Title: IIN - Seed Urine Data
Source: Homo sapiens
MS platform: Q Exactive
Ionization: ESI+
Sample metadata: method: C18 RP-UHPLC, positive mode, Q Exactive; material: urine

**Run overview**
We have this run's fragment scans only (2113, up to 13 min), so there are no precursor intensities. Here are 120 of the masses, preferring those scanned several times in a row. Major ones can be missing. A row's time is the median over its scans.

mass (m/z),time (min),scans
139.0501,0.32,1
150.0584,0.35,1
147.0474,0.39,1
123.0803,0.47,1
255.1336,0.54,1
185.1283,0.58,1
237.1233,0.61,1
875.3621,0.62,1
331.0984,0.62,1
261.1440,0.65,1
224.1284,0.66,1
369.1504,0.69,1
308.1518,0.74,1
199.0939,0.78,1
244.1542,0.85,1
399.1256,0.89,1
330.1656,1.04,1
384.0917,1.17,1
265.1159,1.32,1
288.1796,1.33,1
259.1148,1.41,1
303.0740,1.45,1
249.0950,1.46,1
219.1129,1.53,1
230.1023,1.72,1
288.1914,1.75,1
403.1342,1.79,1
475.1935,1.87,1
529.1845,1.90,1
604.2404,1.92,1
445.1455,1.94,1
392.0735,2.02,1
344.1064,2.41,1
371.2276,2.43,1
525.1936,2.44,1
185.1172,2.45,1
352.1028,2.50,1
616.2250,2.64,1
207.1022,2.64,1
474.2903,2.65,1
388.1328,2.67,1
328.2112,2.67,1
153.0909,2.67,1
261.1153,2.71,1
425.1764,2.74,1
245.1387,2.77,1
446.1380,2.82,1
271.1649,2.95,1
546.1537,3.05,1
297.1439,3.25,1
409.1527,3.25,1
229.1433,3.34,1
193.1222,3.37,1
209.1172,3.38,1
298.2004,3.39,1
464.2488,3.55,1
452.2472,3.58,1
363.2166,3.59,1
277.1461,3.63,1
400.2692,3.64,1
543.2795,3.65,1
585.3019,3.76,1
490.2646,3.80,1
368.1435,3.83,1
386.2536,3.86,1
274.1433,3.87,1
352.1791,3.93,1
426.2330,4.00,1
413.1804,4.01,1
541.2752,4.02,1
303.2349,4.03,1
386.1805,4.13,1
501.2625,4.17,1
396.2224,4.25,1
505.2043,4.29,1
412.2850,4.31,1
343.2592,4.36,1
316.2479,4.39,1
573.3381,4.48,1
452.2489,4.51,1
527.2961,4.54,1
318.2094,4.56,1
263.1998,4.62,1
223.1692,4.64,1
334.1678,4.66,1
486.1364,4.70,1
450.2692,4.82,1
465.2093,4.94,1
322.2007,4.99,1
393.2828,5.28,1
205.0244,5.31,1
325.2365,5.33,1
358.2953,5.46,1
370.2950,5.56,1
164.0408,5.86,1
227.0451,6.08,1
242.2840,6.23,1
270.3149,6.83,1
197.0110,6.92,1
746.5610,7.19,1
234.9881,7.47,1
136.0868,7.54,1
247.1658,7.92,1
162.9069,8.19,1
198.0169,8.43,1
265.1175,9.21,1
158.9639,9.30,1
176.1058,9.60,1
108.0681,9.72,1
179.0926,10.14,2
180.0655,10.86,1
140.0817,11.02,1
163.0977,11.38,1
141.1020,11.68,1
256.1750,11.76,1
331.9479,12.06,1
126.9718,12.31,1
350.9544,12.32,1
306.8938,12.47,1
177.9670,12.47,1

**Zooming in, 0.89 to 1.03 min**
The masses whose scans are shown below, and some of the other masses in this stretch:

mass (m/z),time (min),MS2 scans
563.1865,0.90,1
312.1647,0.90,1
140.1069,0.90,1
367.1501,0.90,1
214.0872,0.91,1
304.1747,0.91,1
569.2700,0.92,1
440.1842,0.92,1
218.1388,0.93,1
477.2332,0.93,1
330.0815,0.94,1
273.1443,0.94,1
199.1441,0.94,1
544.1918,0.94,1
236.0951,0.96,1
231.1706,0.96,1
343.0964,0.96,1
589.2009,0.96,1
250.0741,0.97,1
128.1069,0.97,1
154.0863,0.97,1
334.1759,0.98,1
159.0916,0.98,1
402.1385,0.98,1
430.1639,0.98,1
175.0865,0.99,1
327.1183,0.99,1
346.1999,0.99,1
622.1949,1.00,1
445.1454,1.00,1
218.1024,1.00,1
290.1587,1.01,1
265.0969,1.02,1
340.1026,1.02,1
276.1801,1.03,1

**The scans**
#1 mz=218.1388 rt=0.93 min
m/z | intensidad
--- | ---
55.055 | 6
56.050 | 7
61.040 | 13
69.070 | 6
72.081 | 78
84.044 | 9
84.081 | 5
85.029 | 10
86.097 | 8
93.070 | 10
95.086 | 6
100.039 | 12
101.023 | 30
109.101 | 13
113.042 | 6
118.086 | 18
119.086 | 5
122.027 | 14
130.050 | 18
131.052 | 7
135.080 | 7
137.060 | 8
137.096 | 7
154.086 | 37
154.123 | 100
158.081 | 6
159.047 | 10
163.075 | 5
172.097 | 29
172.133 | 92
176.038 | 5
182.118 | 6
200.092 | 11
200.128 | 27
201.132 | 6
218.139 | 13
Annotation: Ion formula C10H20NO4+; adduct and structure open. (p = 1.00). Class: Carboxylic acids and derivatives.
Peak formulas, by exact mass:
  m/z 55.055 C4H7+ loss of C6H13NO4
  m/z 56.050 C3H6N+ loss of C7H14O4
  m/z 69.070 C5H9+ loss of C5H11NO4
  m/z 72.081 C4H10N+ loss of C6H10O4
  m/z 84.044 C4H6NO+ loss of C6H14O3
  m/z 84.081 C5H10N+ loss of C5H10O4
  m/z 85.029 C4H5O2+ loss of C6H15NO2
  m/z 86.097 C5H12N+ loss of C5H8O4
  m/z 93.070 C7H9+
  m/z 95.086 C7H11+ loss of C3H9NO4
  m/z 100.039 C4H6NO2+ loss of C6H14O2
  m/z 101.023 C4H5O3+ loss of C6H15NO
  m/z 109.101 C8H13+ loss of C2H7NO4
  m/z 118.086 C5H12NO2+ loss of C5H8O2
  m/z 119.086 C9H11+
  m/z 130.050 C5H8NO3+ loss of C5H12O
  m/z 135.080 C9H11O+
  m/z 137.060 C8H9O2+
  m/z 137.096 C9H13O+
  m/z 154.086 C8H12NO2+
  m/z 154.123 C9H16NO+ loss of CH2O2 + H2O
  m/z 158.081 C7H12NO3+ loss of C3H8O
  m/z 172.097 C8H14NO3+ loss of C2H6O
  m/z 172.133 C9H18NO2+ loss of CH2O2
  m/z 182.118 C10H16NO2+ loss of 2 H2O
  m/z 200.128 C10H18NO3+ loss of H2O
  m/z 218.139 C10H20NO4+ (precursor)

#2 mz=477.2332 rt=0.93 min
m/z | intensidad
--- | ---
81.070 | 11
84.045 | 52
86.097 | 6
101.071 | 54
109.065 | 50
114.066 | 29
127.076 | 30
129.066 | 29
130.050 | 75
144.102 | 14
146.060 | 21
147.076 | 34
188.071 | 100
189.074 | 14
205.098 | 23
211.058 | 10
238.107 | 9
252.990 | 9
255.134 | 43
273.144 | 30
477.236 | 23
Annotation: Small ions: 147.076 C5H11N2O3+, 144.102 C7H14NO2+, 130.050 C5H8NO3+, 129.066 C5H9N2O2+, 127.076 C7H11O2+, 114.066 C4H8N3O+, 109.065 C7H9O+, 101.071 C4H9N2O+, 86.097 C5H12N+, 84.045 C4H6NO+, 81.070 C6H9+. Possible markers: 84.045 (glutamate or glutamine fragment). No confident formula. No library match.

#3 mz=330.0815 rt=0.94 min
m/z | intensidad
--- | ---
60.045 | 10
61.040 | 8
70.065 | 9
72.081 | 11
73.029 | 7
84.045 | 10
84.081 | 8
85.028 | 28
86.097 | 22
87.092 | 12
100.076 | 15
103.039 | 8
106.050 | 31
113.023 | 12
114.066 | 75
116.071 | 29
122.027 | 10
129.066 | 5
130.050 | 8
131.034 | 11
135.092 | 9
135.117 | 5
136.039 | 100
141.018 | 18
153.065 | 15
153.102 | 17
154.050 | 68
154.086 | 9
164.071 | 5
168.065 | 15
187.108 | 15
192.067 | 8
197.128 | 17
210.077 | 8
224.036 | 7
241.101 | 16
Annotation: Ion formula probably C13H16NO9+. (p = 0.79).
Peak formulas, by exact mass:
  m/z 60.045 C2H6NO+
  m/z 70.065 C4H8N+
  m/z 72.081 C4H10N+
  m/z 73.029 C3H5O2+
  m/z 84.045 C4H6NO+
  m/z 84.081 C5H10N+
  m/z 85.028 C4H5O2+
  m/z 86.097 C5H12N+
  m/z 100.076 C5H10NO+
  m/z 103.039 C4H7O3+
  m/z 106.050 C3H8NO3+
  m/z 113.023 C5H5O3+
  m/z 116.071 C5H10NO2+
  m/z 130.050 C5H8NO3+
  m/z 131.034 C5H7O4+ loss of C8H9NO5
  m/z 135.117 C10H15+ loss of C3HNO9
  m/z 136.039 C7H6NO2+ loss of C6H10O7
  m/z 141.018 C6H5O4+ loss of C7H11NO5
  m/z 154.050 C7H8NO3+ loss of C6H8O6
  m/z 154.086 C8H12NO2+ loss of C5H4O7
  m/z 164.071 C9H10NO2+ loss of C4H6O7
  m/z 168.065 C8H10NO3+ loss of C5H6O6

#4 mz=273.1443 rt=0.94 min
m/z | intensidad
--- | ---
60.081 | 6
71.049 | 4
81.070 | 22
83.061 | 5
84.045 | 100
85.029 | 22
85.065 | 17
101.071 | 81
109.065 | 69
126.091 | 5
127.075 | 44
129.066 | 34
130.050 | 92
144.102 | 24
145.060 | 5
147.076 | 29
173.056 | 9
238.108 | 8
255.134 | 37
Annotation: Ion formula C12H21N2O5+; adduct and structure open. (p = 1.00). Class: Carboxylic acids and derivatives.
Peak formulas, by exact mass:
  m/z 60.081 C3H10N+
  m/z 71.049 C4H7O+
  m/z 81.070 C6H9+ loss of C6H12N2O5
  m/z 83.061 C4H7N2+ loss of C8H14O5
  m/z 84.045 C4H6NO+ loss of C8H15NO4
  m/z 85.029 C4H5O2+ loss of C8H16N2O3
  m/z 85.065 C5H9O+ loss of C7H12N2O4
  m/z 101.071 C4H9N2O+ loss of C8H12O4
  m/z 109.065 C7H9O+ loss of C5H12N2O4
  m/z 126.091 C7H12NO+ loss of C5H9NO4
  m/z 127.075 C7H11O2+ loss of C5H10N2O3
  m/z 129.066 C5H9N2O2+ loss of C7H12O3
  m/z 130.050 C5H8NO3+ loss of C7H13NO2
  m/z 144.102 C7H14NO2+ loss of C5H7NO3
  m/z 145.060 C5H9N2O3+ loss of C7H12O2
  m/z 147.076 C5H11N2O3+ loss of C7H10O2
  m/z 173.056 C6H9N2O4+ loss of C6H12O
  m/z 238.108 C12H16NO4+ loss of H2O + NH3
  m/z 255.134 C12H19N2O4+ loss of H2O

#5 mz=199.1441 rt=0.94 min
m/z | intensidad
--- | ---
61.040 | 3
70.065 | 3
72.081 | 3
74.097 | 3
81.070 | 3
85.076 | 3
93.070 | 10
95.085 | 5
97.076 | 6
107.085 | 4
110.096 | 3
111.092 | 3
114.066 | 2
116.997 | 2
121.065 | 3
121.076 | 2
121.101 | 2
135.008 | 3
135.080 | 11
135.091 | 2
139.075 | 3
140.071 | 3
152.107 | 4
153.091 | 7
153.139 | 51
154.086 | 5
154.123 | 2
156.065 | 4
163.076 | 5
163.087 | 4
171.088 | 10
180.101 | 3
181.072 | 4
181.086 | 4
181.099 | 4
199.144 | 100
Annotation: Ion formula C10H19N2O2+; adduct and structure open. (p = 0.94).
Peak formulas, by exact mass:
  m/z 70.065 C4H8N+ loss of C6H11NO2
  m/z 72.081 C4H10N+ loss of C6H9NO2
  m/z 74.097 C4H12N+ loss of C6H7NO2
  m/z 81.070 C6H9+ loss of C4H10N2O2
  m/z 85.076 C4H9N2+ loss of C6H10O2
  m/z 93.070 C7H9+ loss of C3H10N2O2
  m/z 95.085 C7H11+ loss of C3H8N2O2
  m/z 97.076 C5H9N2+ loss of C5H10O2
  m/z 107.085 C8H11+ loss of C2H8N2O2
  m/z 110.096 C7H12N+ loss of C3H7NO2
  m/z 111.092 C6H11N2+ loss of C4H8O2
  m/z 121.065 C8H9O+
  m/z 121.076 C7H9N2+
  m/z 121.101 C9H13+ loss of CH6N2O2
  m/z 135.080 C9H11O+
  m/z 135.091 C8H11N2+
  m/z 139.075 C8H11O2+ loss of C2H8N2
  m/z 140.071 C7H10NO2+ loss of C3H9N
  m/z 152.107 C9H14NO+ loss of CH5NO
  m/z 153.091 C9H13O2+ loss of CH6N2
  m/z 153.139 C9H17N2+ loss of CH2O2
  m/z 154.086 C8H12NO2+ loss of C2H7N
  m/z 154.123 C9H16NO+ loss of CH3NO
  m/z 199.144 C10H19N2O2+ (precursor)

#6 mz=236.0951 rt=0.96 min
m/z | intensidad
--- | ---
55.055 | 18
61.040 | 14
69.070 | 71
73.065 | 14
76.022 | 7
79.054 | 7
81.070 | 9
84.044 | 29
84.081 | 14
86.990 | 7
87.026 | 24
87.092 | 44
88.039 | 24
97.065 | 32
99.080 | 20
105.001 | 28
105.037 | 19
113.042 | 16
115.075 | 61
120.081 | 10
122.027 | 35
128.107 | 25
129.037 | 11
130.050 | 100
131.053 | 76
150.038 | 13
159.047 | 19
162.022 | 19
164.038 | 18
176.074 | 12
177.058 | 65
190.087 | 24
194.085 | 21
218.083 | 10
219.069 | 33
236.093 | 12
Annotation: C9H18NO4S+; most likely C9H17NO4S as [M+H]+. No structure assigned. (p = 0.95).
Peak formulas, by exact mass:
  m/z 55.055 C4H7+ loss of C5H11NO4S
  m/z 69.070 C5H9+ loss of C4H9NO4S
  m/z 73.065 C4H9O+ loss of C5H9NO3S
  m/z 76.022 C2H6NS+ loss of C7H12O4
  m/z 79.054 C6H7+
  m/z 81.070 C6H9+ loss of C3H9NO4S
  m/z 84.044 C4H6NO+ loss of C5H12O3S
  m/z 84.081 C5H10N+ loss of C4H8O4S
  m/z 86.990 C3H3OS+ loss of C6H15NO3
  m/z 87.026 C4H7S+ loss of C5H11NO4
  m/z 88.039 C3H6NO2+ loss of C6H12O2S
  m/z 97.065 C6H9O+ loss of C3H9NO3S
  m/z 99.080 C6H11O+ loss of C3H7NO3S
  m/z 105.001 C3H5O2S+ loss of C6H13NO2
  m/z 105.037 C4H9OS+ loss of C5H9NO3
  m/z 113.042 C6H9S+ loss of C3H9NO4
  m/z 115.075 C6H11O2+ loss of C3H7NO2S
  m/z 120.081 C8H10N+
  m/z 122.027 C3H8NO2S+ loss of C6H10O2
  m/z 128.107 C7H14NO+ loss of C2H4O3S
  m/z 129.037 C6H9OS+ loss of C3H9NO3
  m/z 130.050 C5H8NO3+ loss of C4H10OS
  m/z 131.053 C6H11OS+ loss of C3H7NO3
  m/z 150.038 C8H8NS+
  m/z 159.047 C7H11O2S+ loss of C2H7NO2
  m/z 162.022 C5H8NO3S+ loss of C4H10O
  m/z 164.038 C5H10NO3S+ loss of C4H8O
  m/z 176.074 C7H14NO2S+ loss of C2H4O2
  m/z 177.058 C7H13O3S+ loss of C2H5NO
  m/z 194.085 C7H16NO3S+ loss of C2H2O
  m/z 219.069 C9H15O4S+ loss of NH3
  m/z 236.093 C9H18NO4S+ (precursor)
Chance of each structure for C9H17NO4S [M+H]+:
  2-acetamido-3-(4-hydroxybutan-2-ylsulfanyl)propanoic acid, CC(=O)NC(CSC(C)CCO)C(=O)O: 0.12
  CC(=O)NC(CSCC(C)CO)C(=O)O: 0.05
  something else: 0.83

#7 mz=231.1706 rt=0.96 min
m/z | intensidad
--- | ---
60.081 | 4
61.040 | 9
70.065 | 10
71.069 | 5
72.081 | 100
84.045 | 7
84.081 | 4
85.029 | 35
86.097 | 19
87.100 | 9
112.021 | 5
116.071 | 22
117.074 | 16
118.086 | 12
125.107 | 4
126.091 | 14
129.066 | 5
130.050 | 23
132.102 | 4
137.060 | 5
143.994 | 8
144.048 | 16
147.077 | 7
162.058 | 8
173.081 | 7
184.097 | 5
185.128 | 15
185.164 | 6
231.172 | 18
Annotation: C11H23N2O3+; most likely C11H22N2O3 as [M+H]+. No structure assigned. (p = 0.97).
Peak formulas, by exact mass:
  m/z 60.081 C3H10N+ loss of C8H13NO3
  m/z 70.065 C4H8N+ loss of C7H15NO3
  m/z 72.081 C4H10N+ loss of C7H13NO3
  m/z 84.045 C4H6NO+ loss of C7H17NO2
  m/z 84.081 C5H10N+ loss of C6H13NO3
  m/z 85.029 C4H5O2+ loss of C7H18N2O
  m/z 86.097 C5H12N+ loss of C6H11NO3
  m/z 116.071 C5H10NO2+ loss of C6H13NO
  m/z 118.086 C5H12NO2+ loss of C6H11NO
  m/z 125.107 C7H13N2+ loss of C4H10O3
  m/z 126.091 C7H12NO+ loss of C4H11NO2
  m/z 129.066 C5H9N2O2+ loss of C6H14O
  m/z 130.050 C5H8NO3+ loss of C6H15N
  m/z 132.102 C6H14NO2+ loss of C5H9NO
  m/z 147.077 C5H11N2O3+ loss of C6H12
  m/z 185.128 C9H17N2O2+ loss of C2H6O
  m/z 185.164 C10H21N2O+ loss of CH2O2
  m/z 231.172 C11H23N2O3+ (precursor)
Chance of each structure for C11H22N2O3 [M+H]+:
  ValylIsoleucine, CCC(C)C(NC(=O)C(N)C(C)C)C(=O)O: 0.07
  Valylleucine, CC(C)CC(NC(=O)C(N)C(C)C)C(=O)O: 0.04
  Leucylvaline, CC(C)CC(N)C(=O)NC(C(=O)O)C(C)C: 0.03
  something else: 0.86

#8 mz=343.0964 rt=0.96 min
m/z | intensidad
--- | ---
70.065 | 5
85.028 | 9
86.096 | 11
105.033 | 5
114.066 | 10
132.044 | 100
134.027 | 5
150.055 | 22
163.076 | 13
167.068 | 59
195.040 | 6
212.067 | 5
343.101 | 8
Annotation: Small ions: 114.066 C4H8N3O+, 86.096 C5H12N+, 85.028 C4H5O2+, 70.065 C4H8N+. No confident formula. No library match.

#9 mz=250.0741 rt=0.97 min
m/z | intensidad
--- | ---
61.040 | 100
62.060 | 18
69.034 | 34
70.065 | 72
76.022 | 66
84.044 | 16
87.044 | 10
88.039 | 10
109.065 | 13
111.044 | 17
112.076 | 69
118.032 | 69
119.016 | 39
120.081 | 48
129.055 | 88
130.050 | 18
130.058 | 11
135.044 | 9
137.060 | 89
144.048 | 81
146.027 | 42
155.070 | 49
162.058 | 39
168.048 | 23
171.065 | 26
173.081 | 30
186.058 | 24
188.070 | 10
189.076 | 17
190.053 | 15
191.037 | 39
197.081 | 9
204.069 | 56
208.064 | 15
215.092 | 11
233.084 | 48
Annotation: C9H16NO5S+; most likely C9H15NO5S as [M+H]+. No structure assigned. (p = 0.98). Class: Carboxylic acids and derivatives.
Peak formulas, by exact mass:
  m/z 62.060 C2H8NO+ loss of C7H8O4S
  m/z 69.034 C4H5O+ loss of C5H11NO4S
  m/z 70.065 C4H8N+ loss of C5H8O5S
  m/z 76.022 C2H6NS+ loss of C7H10O5
  m/z 84.044 C4H6NO+ loss of C5H10O4S
  m/z 87.044 C4H7O2+ loss of C5H9NO3S
  m/z 88.039 C3H6NO2+ loss of C6H10O3S
  m/z 109.065 C7H9O+ loss of C2H7NO4S
  m/z 111.044 C6H7O2+ loss of C3H9NO3S
  m/z 112.076 C6H10NO+ loss of C3H6O4S
  m/z 118.032 C4H8NOS+ loss of C5H8O4
  m/z 119.016 C4H7O2S+ loss of C5H9NO3
  m/z 120.081 C8H10N+
  m/z 129.055 C6H9O3+ loss of C3H7NO2S
  m/z 130.050 C5H8NO3+ loss of C4H8O2S
  m/z 135.044 C8H7O2+
  m/z 137.060 C8H9O2+
  m/z 144.048 C6H10NOS+ loss of C3H6O4
  m/z 146.027 C5H8NO2S+ loss of C4H8O3
  m/z 155.070 C8H11O3+ loss of CH5NO2S
  m/z 162.058 C6H12NO2S+ loss of C3H4O3
  m/z 168.048 C8H10NOS+
  m/z 171.065 C8H11O4+ loss of CH5NOS
  m/z 173.081 C8H13O4+ loss of CH3NOS
  m/z 186.058 C8H12NO2S+ loss of CH2O2 + H2O
  m/z 189.076 C8H13O5+ loss of CH3NS
  m/z 190.053 C7H12NO3S+ loss of C2H4O2
  m/z 191.037 C7H11O4S+ loss of C2H5NO
  m/z 204.069 C8H14NO3S+ loss of CH2O2
  m/z 208.064 C7H14NO4S+ loss of C2H2O
Chance of each structure for C9H15NO5S [M+H]+:
  CC(=O)NC(CSCC(C)C(=O)O)C(=O)O: 0.15
  3-[(2R)-2-acetamido-2-carboxyethyl]sulfanylbutanoic acid, CC(=O)NC(CSC(C)CC(=O)O)C(=O)O: 0.10
  something else: 0.75

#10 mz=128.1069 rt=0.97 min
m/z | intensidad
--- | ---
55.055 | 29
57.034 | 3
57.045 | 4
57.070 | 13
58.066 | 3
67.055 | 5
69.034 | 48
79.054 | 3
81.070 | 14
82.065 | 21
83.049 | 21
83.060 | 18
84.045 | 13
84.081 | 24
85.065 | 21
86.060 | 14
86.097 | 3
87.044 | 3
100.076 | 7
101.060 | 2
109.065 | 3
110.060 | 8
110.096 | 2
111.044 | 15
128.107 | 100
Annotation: Ion formula C7H14NO+; adduct and structure open. (p = 0.97).
Peak formulas, by exact mass:
  m/z 55.055 C4H7+ loss of C3H7NO
  m/z 57.034 C3H5O+ loss of C4H9N
  m/z 57.070 C4H9+ loss of C3H5NO
  m/z 58.066 C3H8N+ loss of C4H6O
  m/z 67.055 C5H7+ loss of C2H7NO
  m/z 69.034 C4H5O+ loss of C3H9N
  m/z 79.054 C6H7+
  m/z 81.070 C6H9+ loss of CH5NO
  m/z 82.065 C5H8N+ loss of C2H6O
  m/z 83.049 C5H7O+ loss of C2H7N
  m/z 84.045 C4H6NO+ loss of C3H8
  m/z 84.081 C5H10N+ loss of C2H4O
  m/z 85.065 C5H9O+ loss of C2H5N
  m/z 86.060 C4H8NO+ loss of C3H6
  m/z 86.097 C5H12N+ loss of C2H2O
  m/z 100.076 C5H10NO+ loss of C2H4
  m/z 110.096 C7H12N+ loss of H2O
  m/z 128.107 C7H14NO+ (precursor)

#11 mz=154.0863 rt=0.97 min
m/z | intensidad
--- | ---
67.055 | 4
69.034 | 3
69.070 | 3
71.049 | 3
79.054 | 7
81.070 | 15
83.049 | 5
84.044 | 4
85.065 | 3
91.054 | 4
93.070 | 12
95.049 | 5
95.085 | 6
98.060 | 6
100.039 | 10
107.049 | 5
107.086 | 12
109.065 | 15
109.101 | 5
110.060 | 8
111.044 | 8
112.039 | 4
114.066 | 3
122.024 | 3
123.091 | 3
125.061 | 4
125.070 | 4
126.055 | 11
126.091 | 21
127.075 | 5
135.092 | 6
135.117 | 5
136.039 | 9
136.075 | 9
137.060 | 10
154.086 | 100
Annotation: Ion formula probably C8H12NO2+. (p = 0.87).
Peak formulas, by exact mass:
  m/z 67.055 C5H7+ loss of C3H5NO2
  m/z 69.034 C4H5O+ loss of C4H7NO
  m/z 69.070 C5H9+ loss of C3H3NO2
  m/z 71.049 C4H7O+ loss of C4H5NO
  m/z 79.054 C6H7+ loss of C2H5NO2
  m/z 81.070 C6H9+ loss of C2H3NO2
  m/z 83.049 C5H7O+ loss of C3H5NO
  m/z 84.044 C4H6NO+ loss of C4H6O
  m/z 85.065 C5H9O+ loss of C3H3NO
  m/z 91.054 C7H7+ loss of CH5NO2
  m/z 93.070 C7H9+ loss of CH3NO2
  m/z 95.049 C6H7O+ loss of C2H5NO
  m/z 95.085 C7H11+ loss of CHNO2
  m/z 98.060 C5H8NO+ loss of C3H4O
  m/z 100.039 C4H6NO2+ loss of C4H6
  m/z 107.049 C7H7O+ loss of CH5NO
  m/z 109.065 C7H9O+ loss of CH3NO
  m/z 110.060 C6H8NO+ loss of C2H4O
  m/z 111.044 C6H7O2+ loss of C2H5N
  m/z 112.039 C5H6NO2+ loss of C3H6
  m/z 125.061 C7H9O2+ loss of CH3N
  m/z 126.055 C6H8NO2+ loss of C2H4
  m/z 126.091 C7H12NO+ loss of CO
  m/z 127.075 C7H11O2+ loss of HCN
  m/z 136.075 C8H10NO+ loss of H2O
  m/z 137.060 C8H9O2+ loss of NH3
  m/z 154.086 C8H12NO2+ (precursor)

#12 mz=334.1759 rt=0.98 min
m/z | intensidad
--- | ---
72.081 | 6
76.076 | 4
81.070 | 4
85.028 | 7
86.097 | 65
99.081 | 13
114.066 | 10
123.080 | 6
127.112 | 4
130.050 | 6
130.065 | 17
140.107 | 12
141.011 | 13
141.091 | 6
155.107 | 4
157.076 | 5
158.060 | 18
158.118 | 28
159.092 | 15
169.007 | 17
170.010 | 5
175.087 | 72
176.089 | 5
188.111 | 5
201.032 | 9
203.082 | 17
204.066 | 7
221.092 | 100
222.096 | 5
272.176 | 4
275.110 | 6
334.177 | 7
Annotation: Reads as calcium adduct ion (CaC11H31N2O5Na+). (p = 0.54)

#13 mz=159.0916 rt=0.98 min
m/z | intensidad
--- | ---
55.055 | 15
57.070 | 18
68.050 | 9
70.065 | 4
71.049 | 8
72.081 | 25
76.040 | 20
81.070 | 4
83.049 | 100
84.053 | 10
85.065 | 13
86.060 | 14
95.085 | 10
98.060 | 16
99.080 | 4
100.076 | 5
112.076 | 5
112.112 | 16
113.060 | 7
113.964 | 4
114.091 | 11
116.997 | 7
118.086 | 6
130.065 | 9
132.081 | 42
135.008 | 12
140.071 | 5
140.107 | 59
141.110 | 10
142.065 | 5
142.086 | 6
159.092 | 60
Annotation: Ion formula probably C10H11N2+. Some main peaks are unassigned, so the spectrum may be mixed.

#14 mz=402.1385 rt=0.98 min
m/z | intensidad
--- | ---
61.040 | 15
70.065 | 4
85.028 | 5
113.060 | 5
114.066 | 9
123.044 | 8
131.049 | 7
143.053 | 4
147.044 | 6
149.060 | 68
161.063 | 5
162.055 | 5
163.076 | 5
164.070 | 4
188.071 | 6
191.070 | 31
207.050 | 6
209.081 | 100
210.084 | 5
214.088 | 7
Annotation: C17H24NO10+; most likely C17H20O10 as [M+NH4]+. No structure assigned. (p = 0.96).
Peak formulas, by exact mass:
  m/z 85.028 C4H5O2+
  m/z 113.060 C6H9O2+
  m/z 123.044 C7H7O2+
  m/z 131.049 C9H7O+
  m/z 147.044 C9H7O2+
  m/z 149.060 C9H9O2+
  m/z 162.055 C9H8NO2+
  m/z 163.076 C10H11O2+
  m/z 164.070 C9H10NO2+
  m/z 188.071 C11H10NO2+
  m/z 191.070 C11H11O3+
  m/z 207.050 C7H11O7+ loss of C10H13NO3
  m/z 209.081 C11H13O4+ loss of C6H11NO6
Chance of each structure for C17H20O10 [M+NH4]+:
  O=C1CCC(Cc2ccc(O)c(OC3OC(C(=O)O)C(O)C(O)C3O)c2)O1: 0.18
  O=C1CCC(Cc2ccc(OC3OC(C(=O)O)C(O)C(O)C3O)c(O)c2)O1: 0.10
  something else: 0.72

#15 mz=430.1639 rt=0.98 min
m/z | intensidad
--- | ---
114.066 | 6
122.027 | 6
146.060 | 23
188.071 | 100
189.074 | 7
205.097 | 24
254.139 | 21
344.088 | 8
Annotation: Ranked ion formulas (unconfirmed): C18H28N3O7S+ 0.57. The first would be C18H27N3O7S as [M+H]+. Assuming C18H28N3O7S+: assigned product ions: 254.139 C13H20NO4+, 205.097 C11H13N2O2+, 188.071 C11H10NO2+, 146.060 C9H8NO+, 122.027 C3H8NO2S+, 114.066 C4H8N3O+. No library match.

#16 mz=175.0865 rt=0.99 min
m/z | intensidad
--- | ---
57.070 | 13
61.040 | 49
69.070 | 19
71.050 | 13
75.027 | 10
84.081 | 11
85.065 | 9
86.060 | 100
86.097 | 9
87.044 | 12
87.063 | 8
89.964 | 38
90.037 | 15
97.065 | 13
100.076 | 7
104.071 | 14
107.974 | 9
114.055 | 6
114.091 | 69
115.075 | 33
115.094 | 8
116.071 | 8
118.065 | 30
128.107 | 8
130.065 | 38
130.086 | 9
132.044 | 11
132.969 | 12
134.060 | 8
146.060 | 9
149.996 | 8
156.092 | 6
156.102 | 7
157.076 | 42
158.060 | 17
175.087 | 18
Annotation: C10H11N2O+; most likely C10H10N2O as [M+H]+. No structure assigned. (p = 0.84).
Peak formulas, by exact mass:
  m/z 71.050 C4H7O+ loss of C6H4N2
  m/z 86.060 C4H8NO+ loss of C6H3N
  m/z 97.065 C6H9O+ loss of C4H2N2
  m/z 118.065 C8H8N+ loss of C2H3NO
  m/z 130.065 C9H8N+ loss of CH3NO
  m/z 132.044 C8H6NO+ loss of C2H5N
  m/z 134.060 C8H8NO+ loss of C2H3N
  m/z 146.060 C9H8NO+ loss of CH3N
  m/z 157.076 C10H9N2+ loss of H2O
  m/z 158.060 C10H8NO+ loss of NH3
  m/z 175.087 C10H11N2O+ (precursor)
Chance of each structure for C10H10N2O [M+H]+:
  2-amino-1-(1H-indol-3-yl)ethanone, NCC(=O)c1c[nH]c2ccccc12: 0.13
  N-(1H-indol-3-ylmethyl)formamide, O=CNCc1c[nH]c2ccccc12: 0.03
  something else: 0.84

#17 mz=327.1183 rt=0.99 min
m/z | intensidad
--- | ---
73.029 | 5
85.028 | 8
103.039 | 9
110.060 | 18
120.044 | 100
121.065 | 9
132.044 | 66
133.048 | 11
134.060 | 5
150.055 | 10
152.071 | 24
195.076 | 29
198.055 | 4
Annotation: C14H19N2O7+; most likely C14H18N2O7 as [M+H]+. No structure assigned. (p = 0.93).
Peak formulas, by exact mass:
  m/z 73.029 C3H5O2+
  m/z 85.028 C4H5O2+
  m/z 103.039 C4H7O3+
  m/z 110.060 C6H8NO+
  m/z 120.044 C7H6NO+
  m/z 121.065 C8H9O+
  m/z 132.044 C8H6NO+ loss of C6H13NO6
  m/z 134.060 C8H8NO+ loss of C6H11NO6
  m/z 150.055 C8H8NO2+ loss of C6H11NO5
  m/z 152.071 C8H10NO2+ loss of C6H9NO5
  m/z 195.076 C9H11N2O3+ loss of C5H8O4
  m/z 198.055 C12H8NO2+

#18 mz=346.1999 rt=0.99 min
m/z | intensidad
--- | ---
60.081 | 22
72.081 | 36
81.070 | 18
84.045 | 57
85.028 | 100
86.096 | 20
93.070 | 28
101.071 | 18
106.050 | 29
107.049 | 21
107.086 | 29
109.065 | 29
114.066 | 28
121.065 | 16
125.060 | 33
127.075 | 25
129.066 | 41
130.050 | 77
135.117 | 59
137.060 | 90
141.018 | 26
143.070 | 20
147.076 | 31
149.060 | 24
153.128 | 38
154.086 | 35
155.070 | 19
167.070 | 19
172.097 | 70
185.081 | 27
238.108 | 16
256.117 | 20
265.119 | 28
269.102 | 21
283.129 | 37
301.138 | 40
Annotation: Small ions: 172.097 C8H14NO3+, 155.070 C8H11O3+, 154.086 C8H12NO2+, 153.128 C10H17O+, 143.070 C7H11O3+, 135.117 C10H15+, 130.050 C5H8NO3+, 129.066 C5H9N2O2+, 127.075 C7H11O2+, 125.060 C7H9O2+, 121.065 C8H9O+, 114.066 C4H8N3O+, 107.086 C8H11+, 107.049 C7H7O+, 106.050 C3H8NO3+, 101.071 C4H9N2O+, 93.070 C7H9+, 86.096 C5H12N+, 85.028 C4H5O2+, 84.045 C4H6NO+, 81.070 C6H9+, 72.081 C4H10N+, 60.081 C3H10N+. Possible markers: 86.096 (leucine or isoleucine immonium), 85.028 (the acylcarnitine marker), 84.045 (glutamate or glutamine fragment). Ranked ion formulas (unconfirmed): C20H28NO4+ 0.10. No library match.

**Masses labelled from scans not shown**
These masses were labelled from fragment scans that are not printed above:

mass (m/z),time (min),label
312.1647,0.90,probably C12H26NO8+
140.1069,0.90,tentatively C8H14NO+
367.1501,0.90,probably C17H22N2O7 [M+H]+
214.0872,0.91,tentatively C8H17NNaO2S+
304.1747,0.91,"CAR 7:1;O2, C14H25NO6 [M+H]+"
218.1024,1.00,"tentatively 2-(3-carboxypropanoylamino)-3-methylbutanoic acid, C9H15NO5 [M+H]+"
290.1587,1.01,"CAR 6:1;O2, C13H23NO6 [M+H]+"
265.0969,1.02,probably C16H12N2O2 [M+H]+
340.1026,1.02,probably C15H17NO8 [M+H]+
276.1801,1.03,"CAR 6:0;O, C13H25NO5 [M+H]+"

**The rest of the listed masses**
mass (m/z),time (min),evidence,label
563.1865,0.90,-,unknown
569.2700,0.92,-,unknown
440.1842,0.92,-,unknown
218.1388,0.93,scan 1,C10H20NO4+
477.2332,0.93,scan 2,unknown
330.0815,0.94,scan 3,tentatively C13H16NO9+
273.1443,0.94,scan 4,C12H21N2O5+
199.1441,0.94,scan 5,C10H19N2O2+
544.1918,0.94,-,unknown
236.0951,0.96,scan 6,probably C9H17NO4S [M+H]+
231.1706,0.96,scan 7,probably C11H22N2O3 [M+H]+
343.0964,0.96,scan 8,unknown
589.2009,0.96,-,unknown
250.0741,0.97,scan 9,probably C9H15NO5S [M+H]+
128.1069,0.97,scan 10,C7H14NO+
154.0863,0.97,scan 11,tentatively C8H12NO2+
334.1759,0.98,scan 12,probably a calcium adduct ion
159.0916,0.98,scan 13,tentatively C10H11N2+ (the spectrum may be mixed)
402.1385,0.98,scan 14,probably C17H20O10 [M+NH4]+
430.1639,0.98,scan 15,unknown
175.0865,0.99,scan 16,probably C10H10N2O [M+H]+
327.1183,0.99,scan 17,probably C14H18N2O7 [M+H]+
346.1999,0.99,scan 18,unknown
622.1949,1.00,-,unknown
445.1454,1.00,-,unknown